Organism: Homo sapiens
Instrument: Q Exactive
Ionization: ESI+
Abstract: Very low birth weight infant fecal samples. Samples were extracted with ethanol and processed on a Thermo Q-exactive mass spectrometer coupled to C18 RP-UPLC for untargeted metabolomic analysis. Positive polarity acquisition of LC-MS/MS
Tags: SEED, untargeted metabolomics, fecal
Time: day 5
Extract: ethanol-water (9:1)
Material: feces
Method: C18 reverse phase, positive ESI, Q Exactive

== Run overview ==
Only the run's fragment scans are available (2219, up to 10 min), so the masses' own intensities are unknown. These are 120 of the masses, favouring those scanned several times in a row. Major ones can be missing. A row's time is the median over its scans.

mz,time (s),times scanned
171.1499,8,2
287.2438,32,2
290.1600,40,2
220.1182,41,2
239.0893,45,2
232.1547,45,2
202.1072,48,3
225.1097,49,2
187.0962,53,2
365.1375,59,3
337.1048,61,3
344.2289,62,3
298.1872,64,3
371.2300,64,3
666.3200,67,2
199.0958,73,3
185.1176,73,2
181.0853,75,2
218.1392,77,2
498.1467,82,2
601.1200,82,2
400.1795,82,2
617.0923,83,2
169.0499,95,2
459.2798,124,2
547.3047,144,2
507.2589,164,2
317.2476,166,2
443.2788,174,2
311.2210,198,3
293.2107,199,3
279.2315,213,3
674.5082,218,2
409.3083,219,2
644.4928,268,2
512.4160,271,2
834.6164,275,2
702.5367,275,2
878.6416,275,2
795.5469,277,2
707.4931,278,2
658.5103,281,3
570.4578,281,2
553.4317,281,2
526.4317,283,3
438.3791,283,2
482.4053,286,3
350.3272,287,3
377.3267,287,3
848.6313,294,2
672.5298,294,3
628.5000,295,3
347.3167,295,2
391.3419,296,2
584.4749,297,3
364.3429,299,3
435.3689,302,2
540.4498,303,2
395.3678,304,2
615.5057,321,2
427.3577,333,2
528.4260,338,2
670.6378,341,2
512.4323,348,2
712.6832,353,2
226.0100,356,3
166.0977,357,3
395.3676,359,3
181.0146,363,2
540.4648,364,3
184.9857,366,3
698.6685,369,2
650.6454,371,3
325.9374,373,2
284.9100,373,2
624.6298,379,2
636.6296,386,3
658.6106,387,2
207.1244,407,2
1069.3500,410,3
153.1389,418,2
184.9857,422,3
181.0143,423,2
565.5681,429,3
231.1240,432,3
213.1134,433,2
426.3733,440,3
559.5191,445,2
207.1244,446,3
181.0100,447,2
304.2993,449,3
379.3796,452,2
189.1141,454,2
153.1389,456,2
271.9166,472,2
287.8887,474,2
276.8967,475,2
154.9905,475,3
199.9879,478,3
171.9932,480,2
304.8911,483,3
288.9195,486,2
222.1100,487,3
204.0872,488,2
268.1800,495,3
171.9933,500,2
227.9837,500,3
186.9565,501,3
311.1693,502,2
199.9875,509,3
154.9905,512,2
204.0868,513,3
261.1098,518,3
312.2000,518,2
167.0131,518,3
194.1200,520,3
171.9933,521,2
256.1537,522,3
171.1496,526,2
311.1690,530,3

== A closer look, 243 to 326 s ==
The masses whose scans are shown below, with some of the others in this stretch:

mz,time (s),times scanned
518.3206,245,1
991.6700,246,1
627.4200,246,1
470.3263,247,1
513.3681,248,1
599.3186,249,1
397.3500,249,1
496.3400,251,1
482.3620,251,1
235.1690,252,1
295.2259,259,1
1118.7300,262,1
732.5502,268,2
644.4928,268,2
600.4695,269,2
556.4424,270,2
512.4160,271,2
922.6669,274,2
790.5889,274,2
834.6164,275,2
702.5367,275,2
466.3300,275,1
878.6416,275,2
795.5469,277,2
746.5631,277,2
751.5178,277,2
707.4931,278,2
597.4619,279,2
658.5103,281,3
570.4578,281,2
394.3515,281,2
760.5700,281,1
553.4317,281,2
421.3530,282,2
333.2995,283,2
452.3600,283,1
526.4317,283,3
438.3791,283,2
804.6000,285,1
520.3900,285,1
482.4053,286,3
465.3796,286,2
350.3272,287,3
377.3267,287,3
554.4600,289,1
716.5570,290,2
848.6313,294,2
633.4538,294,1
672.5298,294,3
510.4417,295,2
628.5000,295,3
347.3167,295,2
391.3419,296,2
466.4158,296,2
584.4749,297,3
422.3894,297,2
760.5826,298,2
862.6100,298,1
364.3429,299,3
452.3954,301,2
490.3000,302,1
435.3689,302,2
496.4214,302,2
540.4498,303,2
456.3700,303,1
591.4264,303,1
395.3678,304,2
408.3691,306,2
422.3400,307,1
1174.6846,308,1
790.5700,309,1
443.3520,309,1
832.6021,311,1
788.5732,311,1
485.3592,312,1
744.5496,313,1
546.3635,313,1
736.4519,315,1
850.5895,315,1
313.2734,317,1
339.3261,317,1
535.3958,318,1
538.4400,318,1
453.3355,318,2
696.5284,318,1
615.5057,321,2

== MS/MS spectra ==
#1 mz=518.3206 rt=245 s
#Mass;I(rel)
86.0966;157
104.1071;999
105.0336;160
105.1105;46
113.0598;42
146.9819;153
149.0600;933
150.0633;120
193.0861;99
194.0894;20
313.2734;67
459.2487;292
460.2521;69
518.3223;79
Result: Level 3: C24H50NO7P | [M+Na]+ | LPC 16:0 or isomer. Compound class: lysophosphatidylcholine.
Annotated peaks: 518.3223 = C24H50NNaO7P+ precursor | 459.2487 = C21H41NaO7P+ | 313.2734 = C19H37O3+ | 146.9819 = C2H5NaO4P+ | 104.1071 = C5H14NO+ | 86.0966 = C5H12N+

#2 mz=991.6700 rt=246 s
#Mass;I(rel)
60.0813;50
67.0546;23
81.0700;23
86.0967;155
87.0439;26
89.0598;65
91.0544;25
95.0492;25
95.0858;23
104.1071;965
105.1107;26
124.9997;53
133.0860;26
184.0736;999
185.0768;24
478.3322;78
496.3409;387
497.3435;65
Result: Comes out with scan 1, and the two masses fit one molecule, C24H50NO7P, as [M+Na]+ there and [2M+H]+ here. The ion is then C48H101N2O14P2+.
Annotated peaks: 184.0736 = C5H15NO4P+ | 124.9997 = C2H6O4P+ | 104.1071 = C5H14NO+ | 86.0967 = C5H12N+ | 60.0813 = C3H10N+

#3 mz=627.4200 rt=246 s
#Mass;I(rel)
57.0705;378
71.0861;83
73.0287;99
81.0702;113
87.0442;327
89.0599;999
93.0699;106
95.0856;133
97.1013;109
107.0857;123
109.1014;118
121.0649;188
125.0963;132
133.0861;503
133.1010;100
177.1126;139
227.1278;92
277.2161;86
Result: Low-mass fragments fit 133.1010 C10H13+, 109.1014 C8H13+, 107.0857 C8H11+, 97.1013 C7H13+, 95.0856 C7H11+, 93.0699 C7H9+, 89.0599 C4H9O2+, 87.0442 C4H7O2+, 81.0702 C6H9+, 73.0287 C3H5O2+, 71.0861 C5H11+, 57.0705 C4H9+. Often a marker: 89.0599 (polyethylene glycol unit); isomers are possible.

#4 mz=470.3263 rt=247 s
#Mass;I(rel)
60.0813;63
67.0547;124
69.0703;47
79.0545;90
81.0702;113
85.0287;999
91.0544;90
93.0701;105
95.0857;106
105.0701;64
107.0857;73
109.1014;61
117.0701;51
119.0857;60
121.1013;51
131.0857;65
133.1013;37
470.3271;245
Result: Ion formula C29H44NO4+; adduct and structure open. (p = 0.99). Likely class: Fatty Acyls.
Annotated peaks: 470.3271 = C29H44NO4+ precursor | 131.0857 = C10H11+ | 121.1013 = C9H13+ | 119.0857 = C9H11+ | 117.0701 = C9H9+ | 109.1014 = C8H13+ | 107.0857 = C8H11+ | 105.0701 = C8H9+ | 95.0857 = C7H11+ | 93.0701 = C7H9+ | 91.0544 = C7H7+ | 85.0287 = C4H5O2+ | 81.0702 = C6H9+ | 79.0545 = C6H7+ | 69.0703 = C5H9+ | 67.0547 = C5H7+ | 60.0813 = C3H10N+

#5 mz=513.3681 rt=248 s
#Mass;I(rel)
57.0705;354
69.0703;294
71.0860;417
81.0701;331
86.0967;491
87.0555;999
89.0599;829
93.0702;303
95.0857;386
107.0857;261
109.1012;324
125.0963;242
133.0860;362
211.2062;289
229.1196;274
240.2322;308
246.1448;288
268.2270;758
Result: Elutes with scan 1, and the two masses fit one molecule, C24H50NO7P, as [M+Na]+ there and [M+NH4]+ here. Going by this scan only: Low-mass fragments fit 109.1012 C8H13+, 107.0857 C8H11+, 95.0857 C7H11+, 93.0702 C7H9+, 89.0599 C4H9O2+, 87.0555 C3H7N2O+, 86.0967 C5H12N+, 81.0701 C6H9+, 71.0860 C5H11+, 69.0703 C5H9+, 57.0705 C4H9+. Often a marker: 89.0599 (polyethylene glycol unit), 86.0967 (leucine or isoleucine immonium); isomers are possible.

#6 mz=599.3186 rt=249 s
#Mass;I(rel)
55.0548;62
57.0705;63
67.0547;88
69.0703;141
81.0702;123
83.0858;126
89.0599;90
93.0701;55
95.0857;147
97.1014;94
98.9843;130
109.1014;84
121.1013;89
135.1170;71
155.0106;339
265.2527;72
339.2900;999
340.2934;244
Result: [M+H]+ of LPI 18:1, C27H51O12P. (p = 0.95).
Annotated peaks: 339.2900 = C21H39O3+ | 265.2527 = C18H33O+ | 155.0106 = C3H8O5P+ | 135.1170 = C10H15+ | 121.1013 = C9H13+ | 109.1014 = C8H13+ | 98.9843 = H4O4P+ | 97.1014 = C7H13+ | 95.0857 = C7H11+ | 93.0701 = C7H9+ | 89.0599 = C4H9O2+ | 83.0858 = C6H11+ | 81.0702 = C6H9+ | 69.0703 = C5H9+ | 67.0547 = C5H7+ | 57.0705 = C4H9+ | 55.0548 = C4H7+

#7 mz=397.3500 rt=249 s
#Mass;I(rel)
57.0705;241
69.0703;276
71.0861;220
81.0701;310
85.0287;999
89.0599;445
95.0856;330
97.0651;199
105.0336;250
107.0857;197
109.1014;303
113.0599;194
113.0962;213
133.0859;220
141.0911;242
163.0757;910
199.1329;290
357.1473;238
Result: Low-mass fragments fit 109.1014 C8H13+, 107.0857 C8H11+, 95.0856 C7H11+, 89.0599 C4H9O2+, 85.0287 C4H5O2+, 81.0701 C6H9+, 71.0861 C5H11+, 69.0703 C5H9+, 57.0705 C4H9+. Often a marker: 89.0599 (polyethylene glycol unit); isomers are possible.

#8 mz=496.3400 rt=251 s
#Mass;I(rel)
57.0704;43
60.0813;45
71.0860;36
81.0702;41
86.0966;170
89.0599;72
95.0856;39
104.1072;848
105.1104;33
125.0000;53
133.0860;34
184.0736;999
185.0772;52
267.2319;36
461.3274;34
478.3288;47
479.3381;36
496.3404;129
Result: LPC 16:0, C24H50NO7P, [M+H]+; lysophosphatidylcholine by its class-specific fragments.
Annotated peaks: 496.3404 = C24H51NO7P+ precursor | 478.3288 = C24H49NO6P+ | 184.0736 = C5H15NO4P+ | 125.0000 = C2H6O4P+ | 104.1072 = C5H14NO+ | 86.0966 = C5H12N+ | 81.0702 = C6H9+ | 60.0813 = C3H10N+ | 57.0704 = C4H9+

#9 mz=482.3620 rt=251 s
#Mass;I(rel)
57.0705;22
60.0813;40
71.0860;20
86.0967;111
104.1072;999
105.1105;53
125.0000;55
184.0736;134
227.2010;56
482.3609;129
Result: C24H52NO6P, seen as [M+H]+: LPC O-16:0. Branching and the place of the chain on the backbone are not determined. (ether lysophosphatidylcholine).
Annotated peaks: 482.3609 = C24H53NO6P+ precursor | 184.0736 = C5H15NO4P+ | 125.0000 = C2H6O4P+ | 104.1072 = C5H14NO+ | 86.0967 = C5H12N+ | 71.0860 = C5H11+ | 60.0813 = C3H10N+ | 57.0705 = C4H9+

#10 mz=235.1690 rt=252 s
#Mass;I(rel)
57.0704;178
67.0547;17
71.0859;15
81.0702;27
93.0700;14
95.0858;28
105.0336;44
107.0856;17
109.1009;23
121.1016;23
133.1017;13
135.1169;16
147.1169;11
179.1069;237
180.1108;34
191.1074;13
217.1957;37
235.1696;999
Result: Likely formula C15H22O2 ([M+H]+, ion C15H23O2+). (p = 0.98).
Annotated peaks: 235.1696 = C15H23O2+ precursor | 191.1074 = C12H15O2+ | 179.1069 = C11H15O2+ | 147.1169 = C11H15+ | 135.1169 = C10H15+ | 133.1017 = C10H13+ | 121.1016 = C9H13+ | 109.1009 = C8H13+ | 107.0856 = C8H11+ | 105.0336 = C7H5O+ | 95.0858 = C7H11+ | 93.0700 = C7H9+ | 81.0702 = C6H9+ | 71.0859 = C5H11+ | 67.0547 = C5H7+ | 57.0704 = C4H9+
Candidates for C15H22O2 [M+H]+, with the chance of each: 3,5-Ditert-butyl-4-hydroxybenzaldehyde, CC(C)(C)c1cc(C=O)cc(C(C)(C)C)c1O (0.22) | 3,5-Di-tert-butylsalicylaldehyde, CC(C)(C)c1cc(C=O)c(O)c(C(C)(C)C)c1 (0.13) | 3,5-Di-tert-butylbenzoic acid, CC(C)(C)c1cc(C(=O)O)cc(C(C)(C)C)c1 (0.04) | something else (0.61)

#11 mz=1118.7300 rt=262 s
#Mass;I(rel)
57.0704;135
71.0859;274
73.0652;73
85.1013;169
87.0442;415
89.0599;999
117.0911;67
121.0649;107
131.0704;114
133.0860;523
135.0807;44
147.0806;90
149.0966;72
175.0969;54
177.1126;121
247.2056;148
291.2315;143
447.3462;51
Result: Low-mass fragments fit 149.0966 C10H13O+, 89.0599 C4H9O2+, 87.0442 C4H7O2+, 85.1013 C6H13+, 73.0652 C4H9O+, 71.0859 C5H11+, 57.0704 C4H9+. Often a marker: 89.0599 (polyethylene glycol unit); isomers are possible.

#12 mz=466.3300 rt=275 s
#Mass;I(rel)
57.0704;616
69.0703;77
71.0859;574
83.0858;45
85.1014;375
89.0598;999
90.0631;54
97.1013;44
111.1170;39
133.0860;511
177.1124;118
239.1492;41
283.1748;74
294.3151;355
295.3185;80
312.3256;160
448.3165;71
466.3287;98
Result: Likely formula C23H48NO6P ([M+H]+, ion C23H49NO6P+). (p = 0.89). Likely class: Glycerophospholipids. A better scan would help confirm this.
Annotated peaks: 466.3287 = C23H49NO6P+ precursor | 448.3165 = C23H47NO5P+ | 312.3256 = C20H42NO+ | 294.3151 = C20H40N+ | 97.1013 = C7H13+ | 85.1014 = C6H13+ | 83.0858 = C6H11+ | 71.0859 = C5H11+ | 69.0703 = C5H9+ | 57.0704 = C4H9+

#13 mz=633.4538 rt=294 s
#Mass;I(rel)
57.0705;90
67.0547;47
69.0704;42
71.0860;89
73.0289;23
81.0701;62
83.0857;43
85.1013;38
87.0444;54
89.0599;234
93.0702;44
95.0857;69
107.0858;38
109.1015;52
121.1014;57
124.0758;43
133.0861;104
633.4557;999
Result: Likely formula C32H66O10 ([M+Na]+, ion C32H66NaO10+). (p = 0.92). Likely class: Organooxygen compounds. This ion alone may not settle the call.
Annotated peaks: 633.4557 = C32H66NaO10+ precursor | 133.0861 = C6H13O3+ | 121.1014 = C9H13+ | 109.1015 = C8H13+ | 107.0858 = C8H11+ | 95.0857 = C7H11+ | 93.0702 = C7H9+ | 89.0599 = C4H9O2+ | 87.0444 = C4H7O2+ | 85.1013 = C6H13+ | 83.0857 = C6H11+ | 81.0701 = C6H9+ | 73.0289 = C3H5O2+ | 71.0860 = C5H11+ | 69.0704 = C5H9+ | 67.0547 = C5H7+ | 57.0705 = C4H9+

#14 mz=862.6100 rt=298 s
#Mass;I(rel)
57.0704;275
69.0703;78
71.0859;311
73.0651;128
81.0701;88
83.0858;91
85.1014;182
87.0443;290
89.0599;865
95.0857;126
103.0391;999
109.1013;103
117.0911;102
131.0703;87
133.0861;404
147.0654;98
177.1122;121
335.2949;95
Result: Low-mass fragments fit 109.1013 C8H13+, 103.0391 C4H7O3+, 95.0857 C7H11+, 89.0599 C4H9O2+, 87.0443 C4H7O2+, 85.1014 C6H13+, 83.0858 C6H11+, 81.0701 C6H9+, 73.0651 C4H9O+, 71.0859 C5H11+, 69.0703 C5H9+, 57.0704 C4H9+. Often a marker: 89.0599 (polyethylene glycol unit); isomers are possible.

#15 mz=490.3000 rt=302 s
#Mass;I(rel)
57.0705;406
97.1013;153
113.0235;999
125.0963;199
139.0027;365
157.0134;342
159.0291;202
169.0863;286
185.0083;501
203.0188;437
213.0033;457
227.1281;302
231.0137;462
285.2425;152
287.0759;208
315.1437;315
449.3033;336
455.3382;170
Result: Likely formula C24H40O9 ([M+NH4]+, ion C24H44NO9+). (p = 0.97). Likely class: Carboxylic acids and derivatives.
Annotated peaks: 315.1437 = C15H23O7+ | 285.2425 = C17H33O3+ | 231.0137 = C8H7O8+ | 227.1281 = C12H19O4+ | 213.0033 = C8H5O7+ | 203.0188 = C7H7O7+ | 185.0083 = C7H5O6+ | 169.0863 = C9H13O3+ | 159.0291 = C6H7O5+ | 157.0134 = C6H5O5+ | 125.0963 = C8H13O+ | 113.0235 = C5H5O3+ | 97.1013 = C7H13+ | 57.0705 = C4H9+

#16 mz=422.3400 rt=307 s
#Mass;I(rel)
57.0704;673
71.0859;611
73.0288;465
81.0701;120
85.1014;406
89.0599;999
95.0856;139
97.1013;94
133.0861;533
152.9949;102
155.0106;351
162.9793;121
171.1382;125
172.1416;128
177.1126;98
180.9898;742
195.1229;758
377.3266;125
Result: Low-mass fragments fit 97.1013 C7H13+, 95.0856 C7H11+, 89.0599 C4H9O2+, 85.1014 C6H13+, 81.0701 C6H9+, 73.0288 C3H5O2+, 71.0859 C5H11+, 57.0704 C4H9+. Often a marker: 89.0599 (polyethylene glycol unit); isomers are possible.

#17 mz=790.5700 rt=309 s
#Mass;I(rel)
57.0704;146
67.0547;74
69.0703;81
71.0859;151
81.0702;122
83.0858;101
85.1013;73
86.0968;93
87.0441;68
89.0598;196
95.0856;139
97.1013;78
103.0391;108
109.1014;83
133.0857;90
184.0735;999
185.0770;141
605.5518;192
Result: Low-mass fragments fit 109.1014 C8H13+, 103.0391 C4H7O3+, 97.1013 C7H13+, 95.0856 C7H11+, 89.0598 C4H9O2+, 87.0441 C4H7O2+, 86.0968 C5H12N+, 85.1013 C6H13+, 83.0858 C6H11+, 81.0702 C6H9+, 71.0859 C5H11+, 69.0703 C5H9+, 67.0547 C5H7+, 57.0704 C4H9+. Often a marker: 89.0598 (polyethylene glycol unit); isomers are possible.

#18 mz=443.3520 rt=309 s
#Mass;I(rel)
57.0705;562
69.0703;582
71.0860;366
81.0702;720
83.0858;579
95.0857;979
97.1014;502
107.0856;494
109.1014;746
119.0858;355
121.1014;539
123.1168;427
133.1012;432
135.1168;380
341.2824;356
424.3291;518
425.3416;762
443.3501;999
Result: Likely formula C29H46O3 ([M+H]+, ion C29H47O3+). (p = 0.80).
Annotated peaks: 443.3501 = C29H47O3+ precursor | 425.3416 = C29H45O2+ | 341.2824 = C24H37O+ | 135.1168 = C10H15+ | 133.1012 = C10H13+ | 123.1168 = C9H15+ | 121.1014 = C9H13+ | 119.0858 = C9H11+ | 109.1014 = C8H13+ | 107.0856 = C8H11+ | 97.1014 = C7H13+ | 95.0857 = C7H11+ | 83.0858 = C6H11+ | 81.0702 = C6H9+ | 71.0860 = C5H11+ | 69.0703 = C5H9+ | 57.0705 = C4H9+

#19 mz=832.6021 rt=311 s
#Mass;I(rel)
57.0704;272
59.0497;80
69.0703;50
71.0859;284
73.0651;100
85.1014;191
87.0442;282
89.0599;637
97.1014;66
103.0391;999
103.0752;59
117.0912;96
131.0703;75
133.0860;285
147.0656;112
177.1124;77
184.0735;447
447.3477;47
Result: Low-mass fragments fit 103.0391 C4H7O3+, 97.1014 C7H13+, 89.0599 C4H9O2+, 87.0442 C4H7O2+, 85.1014 C6H13+, 73.0651 C4H9O+, 71.0859 C5H11+, 59.0497 C3H7O+, 57.0704 C4H9+. Often a marker: 89.0599 (polyethylene glycol unit); isomers are possible.

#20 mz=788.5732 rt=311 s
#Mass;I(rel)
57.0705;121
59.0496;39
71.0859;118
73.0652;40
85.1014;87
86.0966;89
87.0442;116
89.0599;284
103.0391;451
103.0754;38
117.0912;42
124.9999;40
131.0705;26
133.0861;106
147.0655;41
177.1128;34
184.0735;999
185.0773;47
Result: Low-mass fragments fit 103.0391 C4H7O3+, 89.0599 C4H9O2+, 87.0442 C4H7O2+, 86.0966 C5H12N+, 85.1014 C6H13+, 71.0859 C5H11+, 57.0705 C4H9+. Often a marker: 89.0599 (polyethylene glycol unit); isomers are possible.

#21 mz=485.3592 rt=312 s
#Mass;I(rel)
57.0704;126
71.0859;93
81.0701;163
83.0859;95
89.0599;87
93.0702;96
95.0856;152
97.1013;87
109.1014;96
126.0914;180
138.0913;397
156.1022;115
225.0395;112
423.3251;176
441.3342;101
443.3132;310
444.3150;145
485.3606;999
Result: Mass differences fit C3H6 to 443.3132. Low-mass fragments fit 109.1014 C8H13+, 97.1013 C7H13+, 95.0856 C7H11+, 93.0702 C7H9+, 89.0599 C4H9O2+, 83.0859 C6H11+, 81.0701 C6H9+, 71.0859 C5H11+, 57.0704 C4H9+. Often a marker: 89.0599 (polyethylene glycol unit); isomers are possible. Ranked ion formulas (unconfirmed): C26H49N2O6+ 0.39.

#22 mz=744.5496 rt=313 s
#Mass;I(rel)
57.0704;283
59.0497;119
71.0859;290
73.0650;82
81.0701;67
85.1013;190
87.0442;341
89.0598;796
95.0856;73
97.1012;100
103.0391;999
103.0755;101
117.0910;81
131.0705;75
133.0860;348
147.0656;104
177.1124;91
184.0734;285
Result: [M+NH4]+ of C37H74O13; a weak lead is CCCCCCCCCCCCCCCOCCOCCOCCOCCOCCOCCOCCOCCOCCOCCOCC(=O)O or something close to it. (p = 0.56). Likely class: Carboxylic acids and derivatives.
Annotated peaks: 177.1124 = C8H17O4+ | 147.0656 = C6H11O4+ | 133.0860 = C6H13O3+ | 131.0705 = C6H11O3+ | 117.0910 = C6H13O2+ | 103.0755 = C5H11O2+ | 103.0391 = C4H7O3+ | 97.1012 = C7H13+ | 95.0856 = C7H11+ | 89.0598 = C4H9O2+ | 87.0442 = C4H7O2+ | 85.1013 = C6H13+ | 81.0701 = C6H9+ | 73.0650 = C4H9O+ | 71.0859 = C5H11+ | 59.0497 = C3H7O+ | 57.0704 = C4H9+

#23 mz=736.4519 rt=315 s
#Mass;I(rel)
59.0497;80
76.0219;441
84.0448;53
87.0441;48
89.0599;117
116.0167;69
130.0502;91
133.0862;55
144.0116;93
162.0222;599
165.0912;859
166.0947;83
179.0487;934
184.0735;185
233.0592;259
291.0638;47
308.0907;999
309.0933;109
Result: Ion formula C39H66N3O8S+; adduct and structure open. (p = 0.96).
Annotated peaks: 291.0638 = C10H15N2O6S+ | 165.0912 = C10H13O2+ | 162.0222 = C5H8NO3S+ | 144.0116 = C5H6NO2S+ | 130.0502 = C5H8NO3+ | 116.0167 = C4H6NOS+ | 87.0441 = C4H7O2+ | 84.0448 = C4H6NO+ | 76.0219 = C2H6NS+ | 59.0497 = C3H7O+

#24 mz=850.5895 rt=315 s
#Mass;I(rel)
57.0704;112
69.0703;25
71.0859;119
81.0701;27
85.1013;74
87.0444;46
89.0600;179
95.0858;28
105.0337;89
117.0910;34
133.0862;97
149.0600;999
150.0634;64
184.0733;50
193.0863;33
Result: Ion formula C42H85NNaO14+; adduct and structure open. This ion alone may not settle the call. (p = 0.94).
Annotated peaks: 149.0600 = C9H9O2+ | 133.0862 = C6H13O3+ | 105.0337 = C7H5O+ | 89.0600 = C4H9O2+ | 87.0444 = C4H7O2+ | 85.1013 = C6H13+ | 71.0859 = C5H11+ | 57.0704 = C4H9+

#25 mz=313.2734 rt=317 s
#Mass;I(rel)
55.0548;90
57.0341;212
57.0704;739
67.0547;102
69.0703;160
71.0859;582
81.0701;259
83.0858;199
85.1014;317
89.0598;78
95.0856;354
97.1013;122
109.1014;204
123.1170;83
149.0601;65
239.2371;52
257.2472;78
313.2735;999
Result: Ion formula C19H37O3+; adduct and structure open. (p = 1.00). Likely class: Glycerolipids.
Annotated peaks: 313.2735 = C19H37O3+ precursor | 257.2472 = C16H33O2+ | 239.2371 = C16H31O+ | 123.1170 = C9H15+ | 109.1014 = C8H13+ | 97.1013 = C7H13+ | 95.0856 = C7H11+ | 85.1014 = C6H13+ | 83.0858 = C6H11+ | 81.0701 = C6H9+ | 71.0859 = C5H11+ | 69.0703 = C5H9+ | 67.0547 = C5H7+ | 57.0704 = C4H9+ | 57.0341 = C3H5O+ | 55.0548 = C4H7+

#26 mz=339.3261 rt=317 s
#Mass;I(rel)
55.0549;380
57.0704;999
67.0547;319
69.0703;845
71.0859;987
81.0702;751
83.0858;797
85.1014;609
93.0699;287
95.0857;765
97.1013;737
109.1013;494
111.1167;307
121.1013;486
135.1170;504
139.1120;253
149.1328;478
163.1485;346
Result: Likely formula C22H44O3 ([M+H-H2O]+, ion C22H43O2+). (p = 0.83). Likely class: Fatty Acyls.
Annotated peaks: 163.1485 = C12H19+ | 149.1328 = C11H17+ | 139.1120 = C9H15O+ | 135.1170 = C10H15+ | 121.1013 = C9H13+ | 111.1167 = C8H15+ | 109.1013 = C8H13+ | 97.1013 = C7H13+ | 95.0857 = C7H11+ | 93.0699 = C7H9+ | 85.1014 = C6H13+ | 83.0858 = C6H11+ | 81.0702 = C6H9+ | 71.0859 = C5H11+ | 69.0703 = C5H9+ | 67.0547 = C5H7+ | 57.0704 = C4H9+ | 55.0549 = C4H7+

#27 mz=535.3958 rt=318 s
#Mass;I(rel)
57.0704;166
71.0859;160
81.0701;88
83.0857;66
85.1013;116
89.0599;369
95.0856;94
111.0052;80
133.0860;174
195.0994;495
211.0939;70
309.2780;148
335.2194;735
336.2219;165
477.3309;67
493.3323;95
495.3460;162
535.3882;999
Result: Low-mass fragments fit 95.0856 C7H11+, 89.0599 C4H9O2+, 85.1013 C6H13+, 83.0857 C6H11+, 81.0701 C6H9+, 71.0859 C5H11+, 57.0704 C4H9+. Often a marker: 89.0599 (polyethylene glycol unit); isomers are possible.

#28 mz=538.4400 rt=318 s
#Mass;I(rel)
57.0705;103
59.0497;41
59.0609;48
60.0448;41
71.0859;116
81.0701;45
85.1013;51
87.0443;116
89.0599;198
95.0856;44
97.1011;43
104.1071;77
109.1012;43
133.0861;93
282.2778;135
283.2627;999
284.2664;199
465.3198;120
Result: Low-mass fragments fit 104.1071 C5H14NO+, 89.0599 C4H9O2+, 87.0443 C4H7O2+, 85.1013 C6H13+, 71.0859 C5H11+, 57.0705 C4H9+. Often a marker: 89.0599 (polyethylene glycol unit); isomers are possible.

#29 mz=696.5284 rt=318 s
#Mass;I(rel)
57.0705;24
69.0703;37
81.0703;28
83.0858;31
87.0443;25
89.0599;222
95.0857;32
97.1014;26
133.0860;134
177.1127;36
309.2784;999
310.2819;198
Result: [M+NH4]+ of C36H70O11; a weak lead is CCCCCCCCC=CCCCCCCCC(=O)OCCOCCOCCOCCOCCOCCOCCOCCOCCO or something close to it. (p = 0.65). Likely class: Fatty Acyls.
Annotated peaks: 309.2784 = C20H37O2+ | 133.0860 = C6H13O3+ | 89.0599 = C4H9O2+

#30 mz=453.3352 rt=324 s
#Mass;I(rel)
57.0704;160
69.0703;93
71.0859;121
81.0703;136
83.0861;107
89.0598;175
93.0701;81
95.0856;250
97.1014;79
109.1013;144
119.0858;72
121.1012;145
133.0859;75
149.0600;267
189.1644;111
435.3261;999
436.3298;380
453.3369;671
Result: Ion formula C30H45O3+; adduct and structure open. (p = 1.00).
Annotated peaks: 453.3369 = C30H45O3+ precursor | 435.3261 = C30H43O2+ | 189.1644 = C14H21+ | 149.0600 = C9H9O2+ | 121.1012 = C9H13+ | 119.0858 = C9H11+ | 109.1013 = C8H13+ | 97.1014 = C7H13+ | 95.0856 = C7H11+ | 93.0701 = C7H9+ | 83.0861 = C6H11+ | 81.0703 = C6H9+ | 71.0859 = C5H11+ | 69.0703 = C5H9+ | 57.0704 = C4H9+

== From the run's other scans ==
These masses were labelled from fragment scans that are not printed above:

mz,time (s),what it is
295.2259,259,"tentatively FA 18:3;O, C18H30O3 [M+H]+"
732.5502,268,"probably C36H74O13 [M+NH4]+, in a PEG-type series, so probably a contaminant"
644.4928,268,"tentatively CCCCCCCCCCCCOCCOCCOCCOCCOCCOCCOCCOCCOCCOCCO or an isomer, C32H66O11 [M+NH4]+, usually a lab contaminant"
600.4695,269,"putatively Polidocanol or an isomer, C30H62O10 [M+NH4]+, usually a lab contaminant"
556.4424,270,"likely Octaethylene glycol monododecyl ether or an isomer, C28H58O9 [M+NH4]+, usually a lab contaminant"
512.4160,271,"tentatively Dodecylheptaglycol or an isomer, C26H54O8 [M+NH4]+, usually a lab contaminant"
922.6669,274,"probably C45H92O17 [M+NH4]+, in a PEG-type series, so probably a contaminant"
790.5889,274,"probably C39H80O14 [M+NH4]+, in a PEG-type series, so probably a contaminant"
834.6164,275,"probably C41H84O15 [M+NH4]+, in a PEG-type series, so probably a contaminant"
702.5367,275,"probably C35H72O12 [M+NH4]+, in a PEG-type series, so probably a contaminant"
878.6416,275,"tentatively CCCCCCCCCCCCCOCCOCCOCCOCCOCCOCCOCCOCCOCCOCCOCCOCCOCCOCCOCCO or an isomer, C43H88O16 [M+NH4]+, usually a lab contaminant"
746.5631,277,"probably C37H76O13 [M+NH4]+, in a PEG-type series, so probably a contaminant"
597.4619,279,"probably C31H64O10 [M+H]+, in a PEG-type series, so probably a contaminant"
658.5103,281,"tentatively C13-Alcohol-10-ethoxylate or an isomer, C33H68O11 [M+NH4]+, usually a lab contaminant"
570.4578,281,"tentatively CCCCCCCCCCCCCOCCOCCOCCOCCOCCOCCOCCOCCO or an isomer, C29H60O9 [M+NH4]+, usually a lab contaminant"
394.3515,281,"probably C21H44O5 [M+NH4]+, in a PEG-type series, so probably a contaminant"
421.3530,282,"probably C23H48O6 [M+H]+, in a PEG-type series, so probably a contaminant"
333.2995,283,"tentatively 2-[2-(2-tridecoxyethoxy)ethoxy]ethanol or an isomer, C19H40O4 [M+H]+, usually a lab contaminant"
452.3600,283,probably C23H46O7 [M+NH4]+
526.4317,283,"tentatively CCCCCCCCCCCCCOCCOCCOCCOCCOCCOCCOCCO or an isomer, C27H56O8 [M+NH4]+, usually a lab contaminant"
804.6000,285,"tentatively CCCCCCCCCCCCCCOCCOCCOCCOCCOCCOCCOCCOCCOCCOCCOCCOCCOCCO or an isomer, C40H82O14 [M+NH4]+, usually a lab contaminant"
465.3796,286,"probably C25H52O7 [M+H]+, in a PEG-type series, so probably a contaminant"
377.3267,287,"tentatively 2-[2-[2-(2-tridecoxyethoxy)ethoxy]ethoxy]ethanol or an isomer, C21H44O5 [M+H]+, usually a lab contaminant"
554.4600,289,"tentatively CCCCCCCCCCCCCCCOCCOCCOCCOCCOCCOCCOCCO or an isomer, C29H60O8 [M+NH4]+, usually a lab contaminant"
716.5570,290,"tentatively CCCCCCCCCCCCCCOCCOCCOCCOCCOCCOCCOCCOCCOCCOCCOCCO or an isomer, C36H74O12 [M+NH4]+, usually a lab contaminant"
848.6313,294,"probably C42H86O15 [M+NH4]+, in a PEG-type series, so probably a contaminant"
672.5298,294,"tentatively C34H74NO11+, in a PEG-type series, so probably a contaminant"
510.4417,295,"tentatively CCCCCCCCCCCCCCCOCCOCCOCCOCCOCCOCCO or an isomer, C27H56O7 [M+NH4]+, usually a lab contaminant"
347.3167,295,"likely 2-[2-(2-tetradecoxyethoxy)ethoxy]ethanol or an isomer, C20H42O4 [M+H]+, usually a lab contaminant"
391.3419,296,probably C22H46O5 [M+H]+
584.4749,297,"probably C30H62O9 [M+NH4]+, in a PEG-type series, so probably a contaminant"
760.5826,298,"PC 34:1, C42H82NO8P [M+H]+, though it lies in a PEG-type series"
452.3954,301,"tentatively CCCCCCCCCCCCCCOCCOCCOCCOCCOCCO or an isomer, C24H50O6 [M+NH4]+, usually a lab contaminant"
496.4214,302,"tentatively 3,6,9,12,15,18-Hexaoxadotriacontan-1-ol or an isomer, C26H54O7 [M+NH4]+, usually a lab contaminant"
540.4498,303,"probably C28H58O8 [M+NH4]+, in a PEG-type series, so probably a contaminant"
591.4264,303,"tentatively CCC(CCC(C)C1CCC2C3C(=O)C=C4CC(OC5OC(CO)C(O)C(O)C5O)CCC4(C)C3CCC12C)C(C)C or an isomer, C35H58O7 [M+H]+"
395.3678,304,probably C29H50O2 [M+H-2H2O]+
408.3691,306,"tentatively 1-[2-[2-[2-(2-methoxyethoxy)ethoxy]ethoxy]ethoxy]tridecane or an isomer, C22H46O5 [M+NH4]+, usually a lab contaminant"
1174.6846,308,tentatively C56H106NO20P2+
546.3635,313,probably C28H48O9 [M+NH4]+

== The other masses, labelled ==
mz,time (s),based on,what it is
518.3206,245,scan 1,"tentatively LPC 16:0 or an isomer, C24H50NO7P [M+Na]+"
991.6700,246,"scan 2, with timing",probably [2M+H]+ of the molecule that gives 496.3400 (LPC 16:0)
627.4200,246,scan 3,unlabelled
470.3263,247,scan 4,C29H44NO4+
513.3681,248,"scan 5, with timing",probably [M+NH4]+ of the molecule that gives 518.3206 (tentatively LPC 16:0 or an isomer)
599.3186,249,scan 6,"LPI 18:1, C27H51O12P [M+H]+"
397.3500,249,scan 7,unlabelled
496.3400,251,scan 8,"LPC 16:0, C24H50NO7P [M+H]+"
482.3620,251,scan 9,"putatively LPC O-16:0, C24H52NO6P [M+H]+"
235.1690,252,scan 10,probably C15H22O2 [M+H]+
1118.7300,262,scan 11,unlabelled
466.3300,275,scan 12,probably C23H48NO6P [M+H]+
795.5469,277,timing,"probably [M+Na]+ of the molecule that gives 790.5889 (C39H80O14), in a PEG-type series, so probably a contaminant"
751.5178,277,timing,"probably [M+Na]+ of the molecule that gives 746.5631 (C37H76O13), in a PEG-type series, so probably a contaminant"
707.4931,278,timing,"probably [M+Na]+ of the molecule that gives 702.5367 (C35H72O12), in a PEG-type series, so probably a contaminant"
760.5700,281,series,"probably an ethoxylated polymer, in a series with steps of C2H4O"
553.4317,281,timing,"probably [M+H]+ of the molecule that gives 570.4578 (tentatively CCCCCCCCCCCCCOCCOCCOCCOCCOCCOCCOCCOCCO or an isomer), usually a lab contaminant"
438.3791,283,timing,"probably [M+NH4]+ of the molecule that gives 421.3530 (C23H48O6), in a PEG-type series, so probably a contaminant"
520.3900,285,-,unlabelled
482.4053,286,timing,"probably [M+NH4]+ of the molecule that gives 465.3796 (C25H52O7), in a PEG-type series, so probably a contaminant"
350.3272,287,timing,"probably [M+NH4]+ of the molecule that gives 333.2995 (tentatively 2-[2-(2-tridecoxyethoxy)ethoxy]ethanol or an isomer), usually a lab contaminant"
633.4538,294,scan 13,probably C32H66O10 [M+Na]+
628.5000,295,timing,probably [M+NH4]+ of the molecule that gives 633.4538 (C32H66O10)
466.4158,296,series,"probably an ethoxylated polymer, in a series with steps of C2H4O"
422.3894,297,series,"probably an ethoxylated polymer, in a series with steps of C2H4O"
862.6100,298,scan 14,unlabelled
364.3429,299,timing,"probably [M+NH4]+ of the molecule that gives 347.3167 (likely 2-[2-(2-tetradecoxyethoxy)ethoxy]ethanol or an isomer), usually a lab contaminant"
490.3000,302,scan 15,probably C24H40O9 [M+NH4]+
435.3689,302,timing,"probably [M+H]+ of the molecule that gives 452.3954 (tentatively CCCCCCCCCCCCCCOCCOCCOCCOCCOCCO or an isomer), usually a lab contaminant"
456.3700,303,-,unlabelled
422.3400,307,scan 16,unlabelled
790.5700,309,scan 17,unlabelled
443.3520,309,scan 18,probably C29H46O3 [M+H]+
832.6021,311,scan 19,unlabelled
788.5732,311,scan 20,unlabelled
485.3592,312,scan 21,unlabelled
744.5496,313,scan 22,"tentatively CCCCCCCCCCCCCCCOCCOCCOCCOCCOCCOCCOCCOCCOCCOCCOCC(=O)O or an isomer, C37H74O13 [M+NH4]+, usually a lab contaminant"
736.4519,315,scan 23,C39H66N3O8S+
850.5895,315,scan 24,probably C42H85NNaO14+
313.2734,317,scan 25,C19H37O3+
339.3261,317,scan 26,probably C22H44O3 [M+H-H2O]+
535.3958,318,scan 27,unlabelled
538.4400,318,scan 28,unlabelled
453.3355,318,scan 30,C30H45O3+
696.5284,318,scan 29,"tentatively CCCCCCCCC=CCCCCCCCC(=O)OCCOCCOCCOCCOCCOCCOCCOCCOCCO or an isomer, C36H70O11 [M+NH4]+, usually a lab contaminant"
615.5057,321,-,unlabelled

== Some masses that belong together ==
- At 245 s, 2 masses probably come from one molecule, tentatively LPC 16:0 or an isomer (C24H50NO7P): 518.3206 [M+Na]+ and 513.3681 [M+NH4]+.
- At 251 s, 2 masses probably come from one molecule, LPC 16:0 (C24H50NO7P): 496.3400 [M+H]+ and 991.6700 [2M+H]+.
- At 274 s, 2 masses probably come from one molecule, C39H80O14, in a PEG-type series, so probably a contaminant: 790.5889 [M+NH4]+ and 795.5469 [M+Na]+.
- At 275 s, 2 masses probably come from one molecule, C35H72O12, in a PEG-type series, so probably a contaminant: 702.5367 [M+NH4]+ and 707.4931 [M+Na]+.
- At 277 s, 2 masses probably come from one molecule, C37H76O13, in a PEG-type series, so probably a contaminant: 746.5631 [M+NH4]+ and 751.5178 [M+Na]+.
- At 281 s, 2 masses probably come from one molecule, tentatively CCCCCCCCCCCCCOCCOCCOCCOCCOCCOCCOCCOCCO or an isomer (C29H60O9), usually a lab contaminant: 570.4578 [M+NH4]+ and 553.4317 [M+H]+.
- At 282 s, 2 masses probably come from one molecule, C23H48O6, in a PEG-type series, so probably a contaminant: 421.3530 [M+H]+ and 438.3791 [M+NH4]+.
- At 283 s, 2 masses probably come from one molecule, tentatively 2-[2-(2-tridecoxyethoxy)ethoxy]ethanol or an isomer (C19H40O4), usually a lab contaminant: 333.2995 [M+H]+ and 350.3272 [M+NH4]+.
- At 286 s, 2 masses probably come from one molecule, C25H52O7, in a PEG-type series, so probably a contaminant: 465.3796 [M+H]+ and 482.4053 [M+NH4]+.
- At 294 s, 2 masses probably come from one molecule, C32H66O10: 633.4538 [M+Na]+ and 628.5000 [M+NH4]+.
- At 295 s, 2 masses probably come from one molecule, likely 2-[2-(2-tetradecoxyethoxy)ethoxy]ethanol or an isomer (C20H42O4), usually a lab contaminant: 347.3167 [M+H]+ and 364.3429 [M+NH4]+.
- At 301 s, 2 masses probably come from one molecule, tentatively CCCCCCCCCCCCCCOCCOCCOCCOCCOCCO or an isomer (C24H50O6), usually a lab contaminant: 452.3954 [M+NH4]+ and 435.3689 [M+H]+.